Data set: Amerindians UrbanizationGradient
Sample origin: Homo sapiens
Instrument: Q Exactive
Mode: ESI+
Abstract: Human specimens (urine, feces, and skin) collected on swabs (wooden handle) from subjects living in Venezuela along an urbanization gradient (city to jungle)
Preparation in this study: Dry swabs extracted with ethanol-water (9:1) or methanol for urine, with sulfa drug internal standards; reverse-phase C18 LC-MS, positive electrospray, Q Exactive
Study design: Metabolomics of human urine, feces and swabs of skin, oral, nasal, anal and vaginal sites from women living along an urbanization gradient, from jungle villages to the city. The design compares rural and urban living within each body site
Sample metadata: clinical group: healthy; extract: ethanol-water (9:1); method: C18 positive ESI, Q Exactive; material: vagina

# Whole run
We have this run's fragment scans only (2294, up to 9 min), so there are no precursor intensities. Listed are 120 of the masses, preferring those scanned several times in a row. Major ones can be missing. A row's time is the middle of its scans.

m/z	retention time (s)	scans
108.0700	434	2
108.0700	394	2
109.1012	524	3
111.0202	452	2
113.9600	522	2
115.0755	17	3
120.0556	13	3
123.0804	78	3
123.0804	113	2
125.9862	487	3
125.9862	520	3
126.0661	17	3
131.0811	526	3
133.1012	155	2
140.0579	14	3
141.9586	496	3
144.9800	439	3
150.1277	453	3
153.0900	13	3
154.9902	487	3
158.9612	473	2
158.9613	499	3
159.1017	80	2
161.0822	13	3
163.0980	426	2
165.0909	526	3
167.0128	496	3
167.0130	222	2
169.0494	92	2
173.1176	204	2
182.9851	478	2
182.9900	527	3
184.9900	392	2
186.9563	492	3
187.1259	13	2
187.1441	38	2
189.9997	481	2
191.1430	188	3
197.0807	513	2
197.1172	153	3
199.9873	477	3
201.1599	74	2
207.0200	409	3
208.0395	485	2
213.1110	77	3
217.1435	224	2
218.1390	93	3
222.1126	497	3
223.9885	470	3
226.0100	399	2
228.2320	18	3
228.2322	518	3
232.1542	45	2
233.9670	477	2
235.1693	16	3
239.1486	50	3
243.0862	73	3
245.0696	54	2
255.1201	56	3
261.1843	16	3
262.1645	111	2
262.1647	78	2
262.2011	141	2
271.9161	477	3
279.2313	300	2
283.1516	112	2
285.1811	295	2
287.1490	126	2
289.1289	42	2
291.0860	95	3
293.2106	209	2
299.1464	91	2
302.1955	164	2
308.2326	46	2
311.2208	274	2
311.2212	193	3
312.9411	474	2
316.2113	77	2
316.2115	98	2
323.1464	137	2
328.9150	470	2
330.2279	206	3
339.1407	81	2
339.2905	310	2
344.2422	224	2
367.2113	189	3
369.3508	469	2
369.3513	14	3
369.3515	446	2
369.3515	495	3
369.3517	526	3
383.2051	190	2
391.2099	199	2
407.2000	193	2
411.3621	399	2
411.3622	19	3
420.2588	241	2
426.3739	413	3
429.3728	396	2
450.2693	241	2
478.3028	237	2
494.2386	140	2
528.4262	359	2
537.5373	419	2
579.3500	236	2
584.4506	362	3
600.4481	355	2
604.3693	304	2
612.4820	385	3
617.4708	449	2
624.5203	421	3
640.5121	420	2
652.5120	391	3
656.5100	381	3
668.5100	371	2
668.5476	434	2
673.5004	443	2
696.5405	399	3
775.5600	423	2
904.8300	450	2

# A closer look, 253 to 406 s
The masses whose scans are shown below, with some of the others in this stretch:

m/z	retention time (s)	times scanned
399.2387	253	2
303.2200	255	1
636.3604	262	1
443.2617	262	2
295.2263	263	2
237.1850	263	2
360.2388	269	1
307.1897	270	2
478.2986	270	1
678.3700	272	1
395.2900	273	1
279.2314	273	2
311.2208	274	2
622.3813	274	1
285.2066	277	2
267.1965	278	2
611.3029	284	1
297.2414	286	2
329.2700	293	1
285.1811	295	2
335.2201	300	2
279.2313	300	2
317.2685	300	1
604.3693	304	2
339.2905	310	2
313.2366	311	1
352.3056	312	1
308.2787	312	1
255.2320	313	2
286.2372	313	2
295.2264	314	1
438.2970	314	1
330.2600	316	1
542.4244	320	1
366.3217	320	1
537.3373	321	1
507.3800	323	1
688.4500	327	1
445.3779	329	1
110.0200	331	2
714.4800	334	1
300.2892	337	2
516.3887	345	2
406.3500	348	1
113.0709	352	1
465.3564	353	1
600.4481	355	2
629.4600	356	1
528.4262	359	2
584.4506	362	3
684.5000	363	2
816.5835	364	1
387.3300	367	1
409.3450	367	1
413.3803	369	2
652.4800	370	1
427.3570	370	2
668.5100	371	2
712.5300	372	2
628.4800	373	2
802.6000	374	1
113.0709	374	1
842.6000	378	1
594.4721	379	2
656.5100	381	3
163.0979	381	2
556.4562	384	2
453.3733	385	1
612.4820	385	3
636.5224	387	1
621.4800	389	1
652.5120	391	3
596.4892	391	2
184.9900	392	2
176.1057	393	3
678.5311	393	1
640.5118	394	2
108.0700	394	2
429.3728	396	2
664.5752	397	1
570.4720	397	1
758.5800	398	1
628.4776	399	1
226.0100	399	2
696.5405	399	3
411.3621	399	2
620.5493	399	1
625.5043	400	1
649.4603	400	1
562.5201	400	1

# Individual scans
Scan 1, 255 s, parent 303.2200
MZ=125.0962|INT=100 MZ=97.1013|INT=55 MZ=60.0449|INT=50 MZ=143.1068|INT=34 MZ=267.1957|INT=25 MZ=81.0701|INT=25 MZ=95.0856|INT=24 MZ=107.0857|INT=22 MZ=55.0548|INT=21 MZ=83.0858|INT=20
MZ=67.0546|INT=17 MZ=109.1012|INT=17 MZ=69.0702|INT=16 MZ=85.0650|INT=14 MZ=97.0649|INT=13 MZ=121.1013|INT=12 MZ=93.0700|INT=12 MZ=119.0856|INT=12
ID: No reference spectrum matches. No formula scored well. Low-mass fragments fit 109.1012 C8H13+, 97.1013 C7H13+, 97.0649 C6H9O+, 95.0856 C7H11+, 93.0700 C7H9+, 85.0650 C5H9O+, 83.0858 C6H11+, 81.0701 C6H9+, 69.0702 C5H9+, 67.0546 C5H7+, 60.0449 C2H6NO+, 55.0548 C4H7+.

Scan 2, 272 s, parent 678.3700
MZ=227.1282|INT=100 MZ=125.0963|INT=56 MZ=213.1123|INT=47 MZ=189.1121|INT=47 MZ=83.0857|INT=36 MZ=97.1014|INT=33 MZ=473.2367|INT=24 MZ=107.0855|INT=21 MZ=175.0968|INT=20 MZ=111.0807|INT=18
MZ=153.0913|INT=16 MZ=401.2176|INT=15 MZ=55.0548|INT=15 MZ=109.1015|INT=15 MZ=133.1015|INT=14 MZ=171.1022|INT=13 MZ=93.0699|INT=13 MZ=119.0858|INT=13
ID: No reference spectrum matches. Formula candidates: C32H56NO14+, score 0.74. The first would be C32H52O14 as [M+NH4]+. Under C32H56NO14+: fragments: 473.2367 C23H37O10+, 401.2176 C20H33O8+, 227.1282 C12H19O4+, 213.1123 C11H17O4+, 189.1121 C9H17O4+, 175.0968 C8H15O4+, 171.1022 C9H15O3+, 153.0913 C9H13O2+, 119.0858 C9H11+, 111.0807 C7H11O+, 109.1015 C8H13+, 107.0855 C8H11+, 97.1014 C7H13+, 93.0699 C7H9+, 83.0857 C6H11+, 55.0548 C4H7+.

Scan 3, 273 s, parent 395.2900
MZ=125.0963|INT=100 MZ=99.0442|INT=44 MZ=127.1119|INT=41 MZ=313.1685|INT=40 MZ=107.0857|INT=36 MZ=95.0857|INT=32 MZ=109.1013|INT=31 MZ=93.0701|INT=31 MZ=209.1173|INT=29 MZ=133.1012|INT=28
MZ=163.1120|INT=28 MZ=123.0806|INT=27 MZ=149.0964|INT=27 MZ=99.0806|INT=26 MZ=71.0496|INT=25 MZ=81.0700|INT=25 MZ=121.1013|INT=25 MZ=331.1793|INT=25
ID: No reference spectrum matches. No formula scored well. Low-mass fragments fit 163.1120 C11H15O+, 149.0964 C10H13O+, 127.1119 C8H15O+, 109.1013 C8H13+, 107.0857 C8H11+, 99.0806 C6H11O+, 99.0442 C5H7O2+, 95.0857 C7H11+, 93.0701 C7H9+, 81.0700 C6H9+, 71.0496 C4H7O+.

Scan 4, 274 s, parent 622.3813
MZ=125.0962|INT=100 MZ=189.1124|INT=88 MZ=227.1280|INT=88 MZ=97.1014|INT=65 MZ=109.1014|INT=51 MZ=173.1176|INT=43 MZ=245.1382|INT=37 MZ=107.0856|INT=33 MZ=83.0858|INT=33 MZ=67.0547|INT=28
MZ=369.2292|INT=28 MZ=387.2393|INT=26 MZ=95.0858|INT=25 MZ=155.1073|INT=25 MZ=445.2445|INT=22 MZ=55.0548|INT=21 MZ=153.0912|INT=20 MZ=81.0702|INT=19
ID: Likely formula C30H52O12 ([M+NH4]+, ion C30H56NO12+).
Fragment ions: 445.2445: C22H37O9+; 387.2393: C20H35O7+; 369.2292: C20H33O6+; 245.1382: C12H21O5+; 227.1280: C12H19O4+; 189.1124: C9H17O4+; 173.1176: C9H17O3+; 155.1073: C9H15O2+; 153.0912: C9H13O2+; 109.1014: C8H13+; 107.0856: C8H11+; 97.1014: C7H13+; 95.0858: C7H11+; 83.0858: C6H11+; 81.0702: C6H9+; 67.0547: C5H7+; 55.0548: C4H7+

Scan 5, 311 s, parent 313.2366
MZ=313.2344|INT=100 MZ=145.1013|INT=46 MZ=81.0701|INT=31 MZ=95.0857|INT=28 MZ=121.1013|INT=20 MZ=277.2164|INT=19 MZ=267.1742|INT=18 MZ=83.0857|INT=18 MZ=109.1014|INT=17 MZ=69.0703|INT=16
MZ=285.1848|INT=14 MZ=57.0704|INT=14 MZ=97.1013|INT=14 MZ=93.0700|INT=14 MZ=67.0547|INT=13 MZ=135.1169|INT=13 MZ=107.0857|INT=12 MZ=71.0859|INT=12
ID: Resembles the [M+H-H2O]+ spectrum of FA 18:2;O3 (m/z 311.2217); the precursor differs by +H2. That gives C18H33O4+. The formula is firmer than the structure.
Fragment ions: 313.2344: C18H33O4+ (precursor); 277.2164: C18H29O2+; 145.1013: C11H13+; 135.1169: C10H15+; 109.1014: C8H13+; 107.0857: C8H11+; 97.1013: C7H13+; 95.0857: C7H11+; 93.0700: C7H9+; 83.0857: C6H11+; 81.0701: C6H9+; 71.0859: C5H11+; 69.0703: C5H9+; 67.0547: C5H7+; 57.0704: C4H9+

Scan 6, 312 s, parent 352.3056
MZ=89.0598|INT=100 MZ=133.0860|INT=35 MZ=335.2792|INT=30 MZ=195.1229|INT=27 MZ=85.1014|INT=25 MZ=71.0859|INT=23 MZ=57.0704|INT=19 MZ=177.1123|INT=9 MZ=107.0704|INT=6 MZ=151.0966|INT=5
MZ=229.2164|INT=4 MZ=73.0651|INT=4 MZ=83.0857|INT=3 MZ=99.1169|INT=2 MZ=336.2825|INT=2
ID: Likely formula C18H38O5 ([M+NH4]+, ion C18H42NO5+). Class: Organooxygen compounds.
Structure candidates for C18H38O5 [M+NH4]+, most likely first: 37% 2-[2-[2-(2-decoxyethoxy)ethoxy]ethoxy]ethanol, CCCCCCCCCCOCCOCCOCCOCCO; 5% 2-[2-[2-[2-(8-methylnonoxy)ethoxy]ethoxy]ethoxy]ethanol, CC(C)CCCCCCCOCCOCCOCCOCCO; 58% other
Fragment ions: 335.2792: C18H39O5+; 195.1229: C8H19O5+; 151.0966: C6H15O4+; 107.0704: C4H11O3+; 85.1014: C6H13+; 71.0859: C5H11+; 57.0704: C4H9+

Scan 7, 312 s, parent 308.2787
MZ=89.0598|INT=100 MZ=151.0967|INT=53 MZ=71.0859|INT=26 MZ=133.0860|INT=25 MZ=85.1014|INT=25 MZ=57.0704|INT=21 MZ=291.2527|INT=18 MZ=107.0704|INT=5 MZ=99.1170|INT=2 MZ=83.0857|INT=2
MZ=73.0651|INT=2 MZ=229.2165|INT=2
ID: Likely formula C16H34O4 ([M+NH4]+, ion C16H38NO4+). Class: Organooxygen compounds.
Structure candidates for C16H34O4 [M+NH4]+, most likely first: 49% 2-[2-(2-decoxyethoxy)ethoxy]ethanol, CCCCCCCCCCOCCOCCOCCO; 14% 2-[2-[2-(8-methylnonoxy)ethoxy]ethoxy]ethanol, CC(C)CCCCCCCOCCOCCOCCO; 6% 2-[2-[2-(3-methylnonoxy)ethoxy]ethoxy]ethanol, CCCCCCC(C)CCOCCOCCOCCO; 4% 2-[2-[2-(7-methylnonoxy)ethoxy]ethoxy]ethanol, CCC(C)CCCCCCOCCOCCOCCO; 27% other
Fragment ions: 291.2527: C16H35O4+; 151.0967: C6H15O4+; 107.0704: C4H11O3+; 85.1014: C6H13+; 71.0859: C5H11+; 57.0704: C4H9+

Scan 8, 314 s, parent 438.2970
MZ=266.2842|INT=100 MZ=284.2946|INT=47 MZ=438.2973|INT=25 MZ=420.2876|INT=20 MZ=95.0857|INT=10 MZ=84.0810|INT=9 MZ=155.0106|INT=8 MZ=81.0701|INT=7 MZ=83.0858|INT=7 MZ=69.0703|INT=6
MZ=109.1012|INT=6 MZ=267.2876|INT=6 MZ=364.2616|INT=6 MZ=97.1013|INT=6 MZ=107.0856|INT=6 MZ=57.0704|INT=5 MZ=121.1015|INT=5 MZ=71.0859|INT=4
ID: Tentative: LPE O-16:1 (C21H44NO6P, [M+H]+).
Fragment ions: 438.2973: C21H45NO6P+ (precursor); 420.2876: C21H43NO5P+; 364.2616: C18H39NO4P+; 284.2946: C18H38NO+; 266.2842: C18H36N+; 155.0106: C3H8O5P+; 97.1013: C7H13+; 95.0857: C7H11+; 84.0810: C5H10N+; 83.0858: C6H11+; 81.0701: C6H9+

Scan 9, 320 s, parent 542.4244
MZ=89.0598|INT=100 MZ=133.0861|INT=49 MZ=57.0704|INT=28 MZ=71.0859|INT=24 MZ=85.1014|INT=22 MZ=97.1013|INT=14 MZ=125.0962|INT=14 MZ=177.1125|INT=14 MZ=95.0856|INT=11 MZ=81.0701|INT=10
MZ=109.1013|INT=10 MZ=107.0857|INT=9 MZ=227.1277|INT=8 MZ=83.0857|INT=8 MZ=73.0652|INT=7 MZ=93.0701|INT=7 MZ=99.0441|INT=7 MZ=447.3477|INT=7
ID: Tentatively CCCCCCCCCCCOCCOCCOCCOCCOCCOCCOCCOCCO or a related isomer (C27H56O9, [M+NH4]+). Class: Organooxygen compounds.
Structure candidates for C27H56O9 [M+NH4]+, most likely first: 42% CCCCCCCCCCCOCCOCCOCCOCCOCCOCCOCCOCCO; 58% other
Fragment ions: 227.1277: C12H19O4+; 177.1125: C8H17O4+; 109.1013: C8H13+; 107.0857: C8H11+; 99.0441: C5H7O2+; 97.1013: C7H13+; 95.0856: C7H11+; 93.0701: C7H9+; 89.0598: C4H9O2+; 85.1014: C6H13+; 83.0857: C6H11+; 81.0701: C6H9+; 73.0652: C4H9O+; 71.0859: C5H11+; 57.0704: C4H9+

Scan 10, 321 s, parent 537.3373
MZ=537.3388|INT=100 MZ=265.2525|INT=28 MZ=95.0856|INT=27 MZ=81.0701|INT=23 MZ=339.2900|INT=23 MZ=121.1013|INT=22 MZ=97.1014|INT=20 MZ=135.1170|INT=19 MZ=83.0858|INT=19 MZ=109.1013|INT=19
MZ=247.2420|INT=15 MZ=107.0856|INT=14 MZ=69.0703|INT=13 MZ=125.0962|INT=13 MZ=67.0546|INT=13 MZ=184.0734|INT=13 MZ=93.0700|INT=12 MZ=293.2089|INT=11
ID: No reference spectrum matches. Formula candidates: C25H49N2O10+, score 0.29. Low-mass fragments fit 135.1170 C10H15+, 109.1013 C8H13+, 107.0856 C8H11+, 97.1014 C7H13+, 95.0856 C7H11+, 93.0700 C7H9+, 83.0858 C6H11+, 81.0701 C6H9+, 69.0703 C5H9+, 67.0546 C5H7+.

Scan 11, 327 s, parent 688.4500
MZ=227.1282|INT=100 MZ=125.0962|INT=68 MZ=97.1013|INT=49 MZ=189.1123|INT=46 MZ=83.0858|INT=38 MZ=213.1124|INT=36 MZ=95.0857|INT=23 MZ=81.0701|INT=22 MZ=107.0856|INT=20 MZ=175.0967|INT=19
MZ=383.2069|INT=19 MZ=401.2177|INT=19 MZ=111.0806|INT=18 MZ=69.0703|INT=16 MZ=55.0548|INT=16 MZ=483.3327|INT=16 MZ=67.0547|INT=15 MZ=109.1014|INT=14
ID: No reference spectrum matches. No formula scored well. Low-mass fragments fit 111.0806 C7H11O+, 109.1014 C8H13+, 107.0856 C8H11+, 97.1013 C7H13+, 95.0857 C7H11+, 83.0858 C6H11+, 81.0701 C6H9+, 69.0703 C5H9+, 67.0547 C5H7+, 55.0548 C4H7+.

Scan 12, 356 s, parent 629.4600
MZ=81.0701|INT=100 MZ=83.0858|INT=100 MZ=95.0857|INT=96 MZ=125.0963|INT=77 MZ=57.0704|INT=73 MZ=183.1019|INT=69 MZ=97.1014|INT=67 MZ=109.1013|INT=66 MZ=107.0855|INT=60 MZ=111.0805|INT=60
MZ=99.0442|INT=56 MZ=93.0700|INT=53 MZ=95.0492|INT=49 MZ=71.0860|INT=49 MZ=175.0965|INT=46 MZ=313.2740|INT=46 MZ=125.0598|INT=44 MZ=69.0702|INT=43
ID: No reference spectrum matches. Formula candidates: C35H65O9+, score 0.30. Low-mass fragments fit 111.0805 C7H11O+, 109.1013 C8H13+, 107.0855 C8H11+, 99.0442 C5H7O2+, 97.1014 C7H13+, 95.0857 C7H11+, 95.0492 C6H7O+, 93.0700 C7H9+, 83.0858 C6H11+, 81.0701 C6H9+, 71.0860 C5H11+, 69.0702 C5H9+, 57.0704 C4H9+.

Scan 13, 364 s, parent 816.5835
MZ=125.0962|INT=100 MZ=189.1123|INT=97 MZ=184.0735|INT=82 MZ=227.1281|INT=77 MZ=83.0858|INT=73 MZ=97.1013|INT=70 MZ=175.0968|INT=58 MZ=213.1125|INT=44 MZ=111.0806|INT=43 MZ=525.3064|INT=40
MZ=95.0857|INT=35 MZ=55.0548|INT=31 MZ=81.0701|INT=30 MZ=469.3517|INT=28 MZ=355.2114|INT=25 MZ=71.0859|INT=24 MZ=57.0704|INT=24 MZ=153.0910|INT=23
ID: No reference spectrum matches. No formula scored well. Low-mass fragments fit 111.0806 C7H11O+, 97.1013 C7H13+, 95.0857 C7H11+, 83.0858 C6H11+, 81.0701 C6H9+, 71.0859 C5H11+, 57.0704 C4H9+, 55.0548 C4H7+.

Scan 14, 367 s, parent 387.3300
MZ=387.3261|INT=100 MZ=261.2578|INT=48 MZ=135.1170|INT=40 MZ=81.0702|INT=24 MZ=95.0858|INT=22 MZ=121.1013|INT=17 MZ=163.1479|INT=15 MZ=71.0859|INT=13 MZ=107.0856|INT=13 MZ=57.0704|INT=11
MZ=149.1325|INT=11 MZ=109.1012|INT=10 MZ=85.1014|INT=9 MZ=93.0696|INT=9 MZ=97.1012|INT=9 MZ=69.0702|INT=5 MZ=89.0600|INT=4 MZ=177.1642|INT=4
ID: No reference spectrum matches. No formula scored well. Low-mass fragments fit 163.1479 C12H19+, 149.1325 C11H17+, 135.1170 C10H15+, 109.1012 C8H13+, 107.0856 C8H11+, 97.1012 C7H13+, 95.0858 C7H11+, 93.0696 C7H9+, 89.0600 C4H9O2+, 85.1014 C6H13+, 81.0702 C6H9+, 71.0859 C5H11+, 69.0702 C5H9+, 57.0704 C4H9+.

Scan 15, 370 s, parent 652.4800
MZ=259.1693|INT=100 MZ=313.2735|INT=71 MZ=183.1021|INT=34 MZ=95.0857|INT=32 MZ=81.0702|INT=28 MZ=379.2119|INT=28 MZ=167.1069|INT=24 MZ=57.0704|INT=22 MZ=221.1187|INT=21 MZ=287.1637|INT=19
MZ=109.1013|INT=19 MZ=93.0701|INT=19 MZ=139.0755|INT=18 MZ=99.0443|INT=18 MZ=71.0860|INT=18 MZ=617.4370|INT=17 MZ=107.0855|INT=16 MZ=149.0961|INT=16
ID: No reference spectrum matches. Formula candidates: C37H66NO8+, score 0.51. Under C37H66NO8+: assigned product ions: 379.2119 C21H31O6+, 313.2735 C19H37O3+, 287.1637 C18H23O3+, 259.1693 C17H23O2+, 183.1021 C10H15O3+, 167.1069 C10H15O2+, 149.0961 C10H13O+, 139.0755 C8H11O2+, 109.1013 C8H13+, 107.0855 C8H11+, 99.0443 C5H7O2+, 95.0857 C7H11+, 93.0701 C7H9+, 81.0702 C6H9+, 71.0860 C5H11+, 57.0704 C4H9+.

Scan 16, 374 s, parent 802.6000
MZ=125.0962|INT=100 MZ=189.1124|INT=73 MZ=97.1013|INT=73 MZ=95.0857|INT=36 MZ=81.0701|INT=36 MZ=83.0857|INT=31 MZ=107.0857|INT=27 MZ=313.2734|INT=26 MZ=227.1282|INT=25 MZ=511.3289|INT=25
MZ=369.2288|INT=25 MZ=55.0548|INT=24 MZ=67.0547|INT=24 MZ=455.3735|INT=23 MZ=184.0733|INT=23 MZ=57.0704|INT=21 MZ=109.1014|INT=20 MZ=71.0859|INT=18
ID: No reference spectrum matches. No formula scored well. Low-mass fragments fit 109.1014 C8H13+, 107.0857 C8H11+, 97.1013 C7H13+, 95.0857 C7H11+, 83.0857 C6H11+, 81.0701 C6H9+, 71.0859 C5H11+, 67.0547 C5H7+, 57.0704 C4H9+, 55.0548 C4H7+.

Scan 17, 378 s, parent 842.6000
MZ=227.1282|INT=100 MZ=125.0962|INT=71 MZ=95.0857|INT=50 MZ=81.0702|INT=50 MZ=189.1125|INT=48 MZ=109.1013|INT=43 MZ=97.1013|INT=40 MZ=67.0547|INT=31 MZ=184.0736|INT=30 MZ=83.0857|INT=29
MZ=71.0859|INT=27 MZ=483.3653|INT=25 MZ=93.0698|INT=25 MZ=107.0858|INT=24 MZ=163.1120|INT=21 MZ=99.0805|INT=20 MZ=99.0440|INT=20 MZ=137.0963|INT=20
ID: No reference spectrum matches. No formula scored well. Low-mass fragments fit 163.1120 C11H15O+, 137.0963 C9H13O+, 109.1013 C8H13+, 107.0858 C8H11+, 99.0805 C6H11O+, 97.1013 C7H13+, 95.0857 C7H11+, 93.0698 C7H9+, 83.0857 C6H11+, 81.0702 C6H9+, 71.0859 C5H11+, 67.0547 C5H7+.

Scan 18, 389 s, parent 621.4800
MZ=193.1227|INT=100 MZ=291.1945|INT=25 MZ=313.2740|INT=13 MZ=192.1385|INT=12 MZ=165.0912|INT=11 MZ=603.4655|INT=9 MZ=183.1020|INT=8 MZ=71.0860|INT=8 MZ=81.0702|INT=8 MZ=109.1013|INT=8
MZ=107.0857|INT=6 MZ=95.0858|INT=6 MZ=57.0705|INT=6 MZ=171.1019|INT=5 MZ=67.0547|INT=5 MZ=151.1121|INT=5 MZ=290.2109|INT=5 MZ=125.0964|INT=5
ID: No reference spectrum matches. Formula candidates: C31H65N4O8+, score 0.10. Low-mass fragments fit 171.1019 C9H15O3+, 109.1013 C8H13+, 107.0857 C8H11+, 95.0858 C7H11+, 81.0702 C6H9+, 71.0860 C5H11+, 67.0547 C5H7+, 57.0705 C4H9+.

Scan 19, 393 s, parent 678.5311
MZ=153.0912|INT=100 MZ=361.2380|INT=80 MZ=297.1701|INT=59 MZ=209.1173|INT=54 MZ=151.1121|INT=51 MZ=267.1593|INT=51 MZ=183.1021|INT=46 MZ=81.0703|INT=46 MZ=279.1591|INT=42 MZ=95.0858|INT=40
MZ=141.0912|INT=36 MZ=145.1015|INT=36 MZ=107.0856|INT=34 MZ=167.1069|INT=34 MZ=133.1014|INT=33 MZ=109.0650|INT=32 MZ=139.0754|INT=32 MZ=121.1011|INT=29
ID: Likely formula C40H68O7 ([M+NH4]+, ion C40H72NO7+).
Fragment ions: 361.2380: C22H33O4+; 297.1701: C16H25O5+; 279.1591: C16H23O4+; 267.1593: C15H23O4+; 209.1173: C12H17O3+; 183.1021: C10H15O3+; 167.1069: C10H15O2+; 153.0912: C9H13O2+; 151.1121: C10H15O+; 145.1015: C11H13+; 141.0912: C8H13O2+; 139.0754: C8H11O2+; 109.0650: C7H9O+; 107.0856: C8H11+; 95.0858: C7H11+; 81.0703: C6H9+

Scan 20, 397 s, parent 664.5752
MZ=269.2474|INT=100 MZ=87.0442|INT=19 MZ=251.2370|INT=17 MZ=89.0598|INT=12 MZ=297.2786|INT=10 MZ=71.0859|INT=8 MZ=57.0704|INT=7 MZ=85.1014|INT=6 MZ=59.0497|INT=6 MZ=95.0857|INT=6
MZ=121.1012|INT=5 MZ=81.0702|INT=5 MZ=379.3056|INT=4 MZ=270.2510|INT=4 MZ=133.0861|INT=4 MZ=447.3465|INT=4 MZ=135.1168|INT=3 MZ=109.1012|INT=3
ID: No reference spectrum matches. No formula scored well. Low-mass fragments fit 95.0857 C7H11+, 89.0598 C4H9O2+, 87.0442 C4H7O2+, 85.1014 C6H13+, 71.0859 C5H11+, 59.0497 C3H7O+, 57.0704 C4H9+.

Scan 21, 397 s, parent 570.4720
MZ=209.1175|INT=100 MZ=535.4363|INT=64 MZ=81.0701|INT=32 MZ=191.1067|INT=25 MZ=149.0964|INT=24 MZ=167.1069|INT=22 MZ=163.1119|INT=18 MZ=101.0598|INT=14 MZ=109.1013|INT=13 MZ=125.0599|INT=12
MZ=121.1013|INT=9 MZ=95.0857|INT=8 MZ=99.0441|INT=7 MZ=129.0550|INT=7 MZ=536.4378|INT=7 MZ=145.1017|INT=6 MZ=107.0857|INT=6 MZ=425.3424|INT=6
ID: Tentative composition C33H64NO6+. This ion alone may not settle the call.
Fragment ions: 535.4363: C33H59O5+; 209.1175: C12H17O3+; 191.1067: C12H15O2+; 167.1069: C10H15O2+; 163.1119: C11H15O+; 149.0964: C10H13O+; 145.1017: C11H13+; 129.0550: C6H9O3+; 125.0599: C7H9O2+; 109.1013: C8H13+; 107.0857: C8H11+; 101.0598: C5H9O2+; 99.0441: C5H7O2+; 95.0857: C7H11+; 81.0701: C6H9+

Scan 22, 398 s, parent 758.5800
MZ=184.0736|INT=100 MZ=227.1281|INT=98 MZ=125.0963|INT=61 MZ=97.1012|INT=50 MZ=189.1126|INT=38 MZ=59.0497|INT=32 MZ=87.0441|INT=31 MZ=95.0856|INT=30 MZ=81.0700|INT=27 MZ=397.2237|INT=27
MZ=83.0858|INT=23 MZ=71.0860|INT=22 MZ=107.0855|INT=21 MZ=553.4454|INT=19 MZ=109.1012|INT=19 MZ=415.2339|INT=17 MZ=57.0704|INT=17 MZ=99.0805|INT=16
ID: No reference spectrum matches. No formula scored well. Low-mass fragments fit 109.1012 C8H13+, 107.0855 C8H11+, 97.1012 C7H13+, 95.0856 C7H11+, 87.0441 C4H7O2+, 83.0858 C6H11+, 81.0700 C6H9+, 71.0860 C5H11+, 59.0497 C3H7O+, 57.0704 C4H9+.

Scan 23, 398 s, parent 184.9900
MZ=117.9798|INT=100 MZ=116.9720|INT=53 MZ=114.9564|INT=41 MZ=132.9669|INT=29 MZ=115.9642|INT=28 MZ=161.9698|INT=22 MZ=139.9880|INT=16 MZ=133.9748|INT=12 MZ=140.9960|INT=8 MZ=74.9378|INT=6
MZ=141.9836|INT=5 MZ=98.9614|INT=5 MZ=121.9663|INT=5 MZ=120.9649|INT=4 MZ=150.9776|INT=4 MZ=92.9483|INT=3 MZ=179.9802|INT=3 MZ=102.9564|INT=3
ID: Reads as inorganic or metal-containing ion.

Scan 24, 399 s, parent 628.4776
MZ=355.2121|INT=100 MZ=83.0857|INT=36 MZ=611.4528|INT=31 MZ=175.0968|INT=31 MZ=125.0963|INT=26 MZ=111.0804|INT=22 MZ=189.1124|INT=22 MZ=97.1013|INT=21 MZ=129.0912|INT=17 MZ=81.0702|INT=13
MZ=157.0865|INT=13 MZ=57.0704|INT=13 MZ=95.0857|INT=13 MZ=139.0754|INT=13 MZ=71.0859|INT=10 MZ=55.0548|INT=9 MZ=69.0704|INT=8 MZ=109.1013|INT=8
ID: C35H66NO8+ fits the precursor's mass; [M+NH4]+ of C35H62O8. Structure not assigned.
Fragment ions: 611.4528: C35H63O8+; 355.2121: C19H31O6+; 189.1124: C9H17O4+; 175.0968: C8H15O4+; 157.0865: C8H13O3+; 139.0754: C8H11O2+; 129.0912: C7H13O2+; 111.0804: C7H11O+; 109.1013: C8H13+; 97.1013: C7H13+; 95.0857: C7H11+; 83.0857: C6H11+; 81.0702: C6H9+; 71.0859: C5H11+; 69.0704: C5H9+; 57.0704: C4H9+; 55.0548: C4H7+

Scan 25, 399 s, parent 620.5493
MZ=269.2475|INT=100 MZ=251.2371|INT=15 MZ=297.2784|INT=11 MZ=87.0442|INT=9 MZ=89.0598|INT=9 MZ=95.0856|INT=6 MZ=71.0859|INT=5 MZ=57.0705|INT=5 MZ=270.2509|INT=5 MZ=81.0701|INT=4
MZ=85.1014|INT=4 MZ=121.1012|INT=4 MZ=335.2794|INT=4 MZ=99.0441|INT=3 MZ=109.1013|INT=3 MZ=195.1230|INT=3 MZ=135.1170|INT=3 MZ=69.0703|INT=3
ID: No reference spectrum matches. No formula scored well. Low-mass fragments fit 95.0856 C7H11+, 89.0598 C4H9O2+, 87.0442 C4H7O2+, 71.0859 C5H11+, 57.0705 C4H9+.

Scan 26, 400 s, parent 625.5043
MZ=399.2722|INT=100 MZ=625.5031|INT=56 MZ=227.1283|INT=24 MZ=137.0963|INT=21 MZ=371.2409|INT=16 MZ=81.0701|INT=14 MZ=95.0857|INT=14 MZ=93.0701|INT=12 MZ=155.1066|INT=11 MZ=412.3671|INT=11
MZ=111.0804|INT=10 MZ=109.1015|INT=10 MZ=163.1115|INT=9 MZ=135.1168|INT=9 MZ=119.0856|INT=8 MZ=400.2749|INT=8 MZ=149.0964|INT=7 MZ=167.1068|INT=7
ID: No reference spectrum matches. No formula scored well. Low-mass fragments fit 149.0964 C10H13O+, 137.0963 C9H13O+, 135.1168 C10H15+, 119.0856 C9H11+, 109.1015 C8H13+, 95.0857 C7H11+, 93.0701 C7H9+, 81.0701 C6H9+.

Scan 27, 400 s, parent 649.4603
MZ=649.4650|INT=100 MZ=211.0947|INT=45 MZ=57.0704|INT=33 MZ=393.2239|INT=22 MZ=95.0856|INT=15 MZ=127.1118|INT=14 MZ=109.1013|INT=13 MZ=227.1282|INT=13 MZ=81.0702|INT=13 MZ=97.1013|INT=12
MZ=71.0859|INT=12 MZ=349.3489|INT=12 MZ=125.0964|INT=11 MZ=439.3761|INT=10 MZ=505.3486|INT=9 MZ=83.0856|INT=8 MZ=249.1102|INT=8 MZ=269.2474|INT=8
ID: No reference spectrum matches. No formula scored well. Low-mass fragments fit 109.1013 C8H13+, 97.1013 C7H13+, 95.0856 C7H11+, 83.0856 C6H11+, 81.0702 C6H9+, 71.0859 C5H11+, 57.0704 C4H9+.

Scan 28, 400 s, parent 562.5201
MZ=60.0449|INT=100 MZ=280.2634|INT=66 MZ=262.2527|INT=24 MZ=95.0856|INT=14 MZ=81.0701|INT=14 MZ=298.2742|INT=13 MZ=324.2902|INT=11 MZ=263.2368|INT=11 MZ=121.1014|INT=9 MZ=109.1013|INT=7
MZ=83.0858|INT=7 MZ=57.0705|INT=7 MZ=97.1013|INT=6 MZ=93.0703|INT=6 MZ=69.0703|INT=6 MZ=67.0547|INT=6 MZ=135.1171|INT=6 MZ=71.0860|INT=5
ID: Tentatively the lipid Cer 36:2;O3 (C36H69NO4, [M+H-H2O]+).
Fragment ions: 324.2902: C20H38NO2+; 298.2742: C18H36NO2+; 280.2634: C18H34NO+; 263.2368: C18H31O+; 262.2527: C18H32N+; 135.1171: C10H15+; 109.1013: C8H13+; 97.1013: C7H13+; 95.0856: C7H11+; 93.0703: C7H9+; 83.0858: C6H11+; 81.0701: C6H9+; 71.0860: C5H11+; 69.0703: C5H9+; 67.0547: C5H7+; 60.0449: C2H6NO+; 57.0705: C4H9+

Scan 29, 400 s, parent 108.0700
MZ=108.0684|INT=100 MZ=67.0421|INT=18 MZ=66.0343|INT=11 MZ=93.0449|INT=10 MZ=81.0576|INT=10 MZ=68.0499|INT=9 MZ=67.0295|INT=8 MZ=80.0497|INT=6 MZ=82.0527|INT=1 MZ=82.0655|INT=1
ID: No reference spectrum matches. No formula scored well. Low-mass fragments fit 93.0449 C5H5N2+, 80.0497 C5H6N+, 68.0499 C4H6N+, 67.0295 C3H3N2+, 66.0343 C4H4N+.

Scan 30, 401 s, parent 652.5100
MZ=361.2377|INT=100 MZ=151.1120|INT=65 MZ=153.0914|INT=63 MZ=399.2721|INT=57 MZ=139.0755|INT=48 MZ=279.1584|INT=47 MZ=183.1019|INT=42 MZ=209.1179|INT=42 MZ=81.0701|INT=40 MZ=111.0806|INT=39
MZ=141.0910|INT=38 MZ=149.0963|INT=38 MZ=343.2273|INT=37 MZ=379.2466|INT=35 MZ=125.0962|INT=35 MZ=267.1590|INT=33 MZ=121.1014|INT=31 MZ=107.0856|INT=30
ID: Likely formula C38H66O7 ([M+NH4]+, ion C38H70NO7+).
Fragment ions: 379.2466: C22H35O5+; 343.2273: C22H31O3+; 279.1584: C16H23O4+; 267.1590: C15H23O4+; 209.1179: C12H17O3+; 183.1019: C10H15O3+; 153.0914: C9H13O2+; 151.1120: C10H15O+; 149.0963: C10H13O+; 141.0910: C8H13O2+; 139.0755: C8H11O2+; 111.0806: C7H11O+; 107.0856: C8H11+; 81.0701: C6H9+

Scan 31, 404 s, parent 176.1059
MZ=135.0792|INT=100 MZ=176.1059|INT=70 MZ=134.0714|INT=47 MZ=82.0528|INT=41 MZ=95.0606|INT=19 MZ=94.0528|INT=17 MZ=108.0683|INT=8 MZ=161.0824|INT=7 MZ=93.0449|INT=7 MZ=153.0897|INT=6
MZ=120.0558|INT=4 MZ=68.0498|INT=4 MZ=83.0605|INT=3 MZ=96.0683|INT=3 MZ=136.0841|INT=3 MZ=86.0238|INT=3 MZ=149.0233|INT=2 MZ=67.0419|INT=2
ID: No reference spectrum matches. No formula scored well. Low-mass fragments fit 134.0714 C7H8N3+.

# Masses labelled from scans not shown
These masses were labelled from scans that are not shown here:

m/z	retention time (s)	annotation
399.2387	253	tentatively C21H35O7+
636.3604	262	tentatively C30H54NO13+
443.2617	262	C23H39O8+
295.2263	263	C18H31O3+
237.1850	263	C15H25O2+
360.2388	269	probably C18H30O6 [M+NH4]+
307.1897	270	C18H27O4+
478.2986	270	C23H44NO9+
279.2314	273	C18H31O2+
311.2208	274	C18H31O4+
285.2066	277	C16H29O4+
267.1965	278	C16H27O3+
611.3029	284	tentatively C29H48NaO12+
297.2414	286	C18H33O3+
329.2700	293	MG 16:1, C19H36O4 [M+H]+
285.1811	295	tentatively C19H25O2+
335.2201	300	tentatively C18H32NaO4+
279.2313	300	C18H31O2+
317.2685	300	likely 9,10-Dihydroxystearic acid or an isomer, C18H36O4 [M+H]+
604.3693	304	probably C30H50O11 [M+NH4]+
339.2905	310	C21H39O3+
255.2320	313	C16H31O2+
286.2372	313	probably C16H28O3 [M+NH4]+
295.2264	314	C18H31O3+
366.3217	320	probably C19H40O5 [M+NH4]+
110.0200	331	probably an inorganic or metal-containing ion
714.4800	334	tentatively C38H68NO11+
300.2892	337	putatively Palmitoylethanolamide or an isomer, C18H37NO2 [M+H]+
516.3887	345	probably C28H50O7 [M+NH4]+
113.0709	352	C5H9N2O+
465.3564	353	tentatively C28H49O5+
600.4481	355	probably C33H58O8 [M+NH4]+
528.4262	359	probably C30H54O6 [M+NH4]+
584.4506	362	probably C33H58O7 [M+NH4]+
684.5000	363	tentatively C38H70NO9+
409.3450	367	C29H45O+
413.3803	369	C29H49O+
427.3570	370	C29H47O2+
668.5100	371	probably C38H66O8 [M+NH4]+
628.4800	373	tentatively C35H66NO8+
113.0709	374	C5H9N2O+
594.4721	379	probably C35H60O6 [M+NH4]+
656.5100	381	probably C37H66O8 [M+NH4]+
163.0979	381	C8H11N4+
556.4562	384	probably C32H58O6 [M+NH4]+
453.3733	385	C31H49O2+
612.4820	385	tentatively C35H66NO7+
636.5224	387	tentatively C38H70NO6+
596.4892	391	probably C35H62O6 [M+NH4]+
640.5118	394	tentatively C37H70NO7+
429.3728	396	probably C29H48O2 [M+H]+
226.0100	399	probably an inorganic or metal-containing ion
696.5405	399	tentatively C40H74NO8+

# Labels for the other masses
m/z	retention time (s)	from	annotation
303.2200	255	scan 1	unassigned
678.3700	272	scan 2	unassigned
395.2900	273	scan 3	unassigned
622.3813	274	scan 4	probably C30H52O12 [M+NH4]+
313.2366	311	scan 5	C18H33O4+
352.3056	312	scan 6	probably C18H38O5 [M+NH4]+, in a PEG-type series, so probably a contaminant
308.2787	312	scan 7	probably C16H34O4 [M+NH4]+, in a PEG-type series, so probably a contaminant
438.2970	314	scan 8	tentatively LPE O-16:1 or an isomer, C21H44NO6P [M+H]+
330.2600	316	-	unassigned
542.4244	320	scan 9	tentatively CCCCCCCCCCCOCCOCCOCCOCCOCCOCCOCCOCCO or an isomer, C27H56O9 [M+NH4]+, usually a lab contaminant
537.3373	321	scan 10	unassigned
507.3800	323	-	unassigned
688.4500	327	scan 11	unassigned
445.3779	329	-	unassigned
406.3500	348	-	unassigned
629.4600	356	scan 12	unassigned
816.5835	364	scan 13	unassigned
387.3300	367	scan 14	unassigned
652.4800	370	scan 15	unassigned
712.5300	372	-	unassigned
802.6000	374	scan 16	unassigned
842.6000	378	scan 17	unassigned
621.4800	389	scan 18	unassigned
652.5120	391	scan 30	probably C38H66O7 [M+NH4]+
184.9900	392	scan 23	probably an inorganic or metal-containing ion
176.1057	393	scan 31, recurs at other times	unassigned (perhaps background, or a peak's tail)
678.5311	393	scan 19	probably C40H68O7 [M+NH4]+
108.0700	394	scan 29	unassigned
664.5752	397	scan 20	unassigned
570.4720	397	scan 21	tentatively C33H64NO6+
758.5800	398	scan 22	unassigned
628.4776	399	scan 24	probably C35H62O8 [M+NH4]+
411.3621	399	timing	probably [M+H-H2O]+ of the molecule that gives 429.3728 (C29H48O2)
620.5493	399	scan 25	unassigned
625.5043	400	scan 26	unassigned
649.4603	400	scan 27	unassigned
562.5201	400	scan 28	tentatively Cer 36:2;O3, C36H69NO4 [M+H-H2O]+

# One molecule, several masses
- At 396 s, 2 masses probably come from one molecule, C29H48O2: 429.3728 [M+H]+ and 411.3621 [M+H-H2O]+.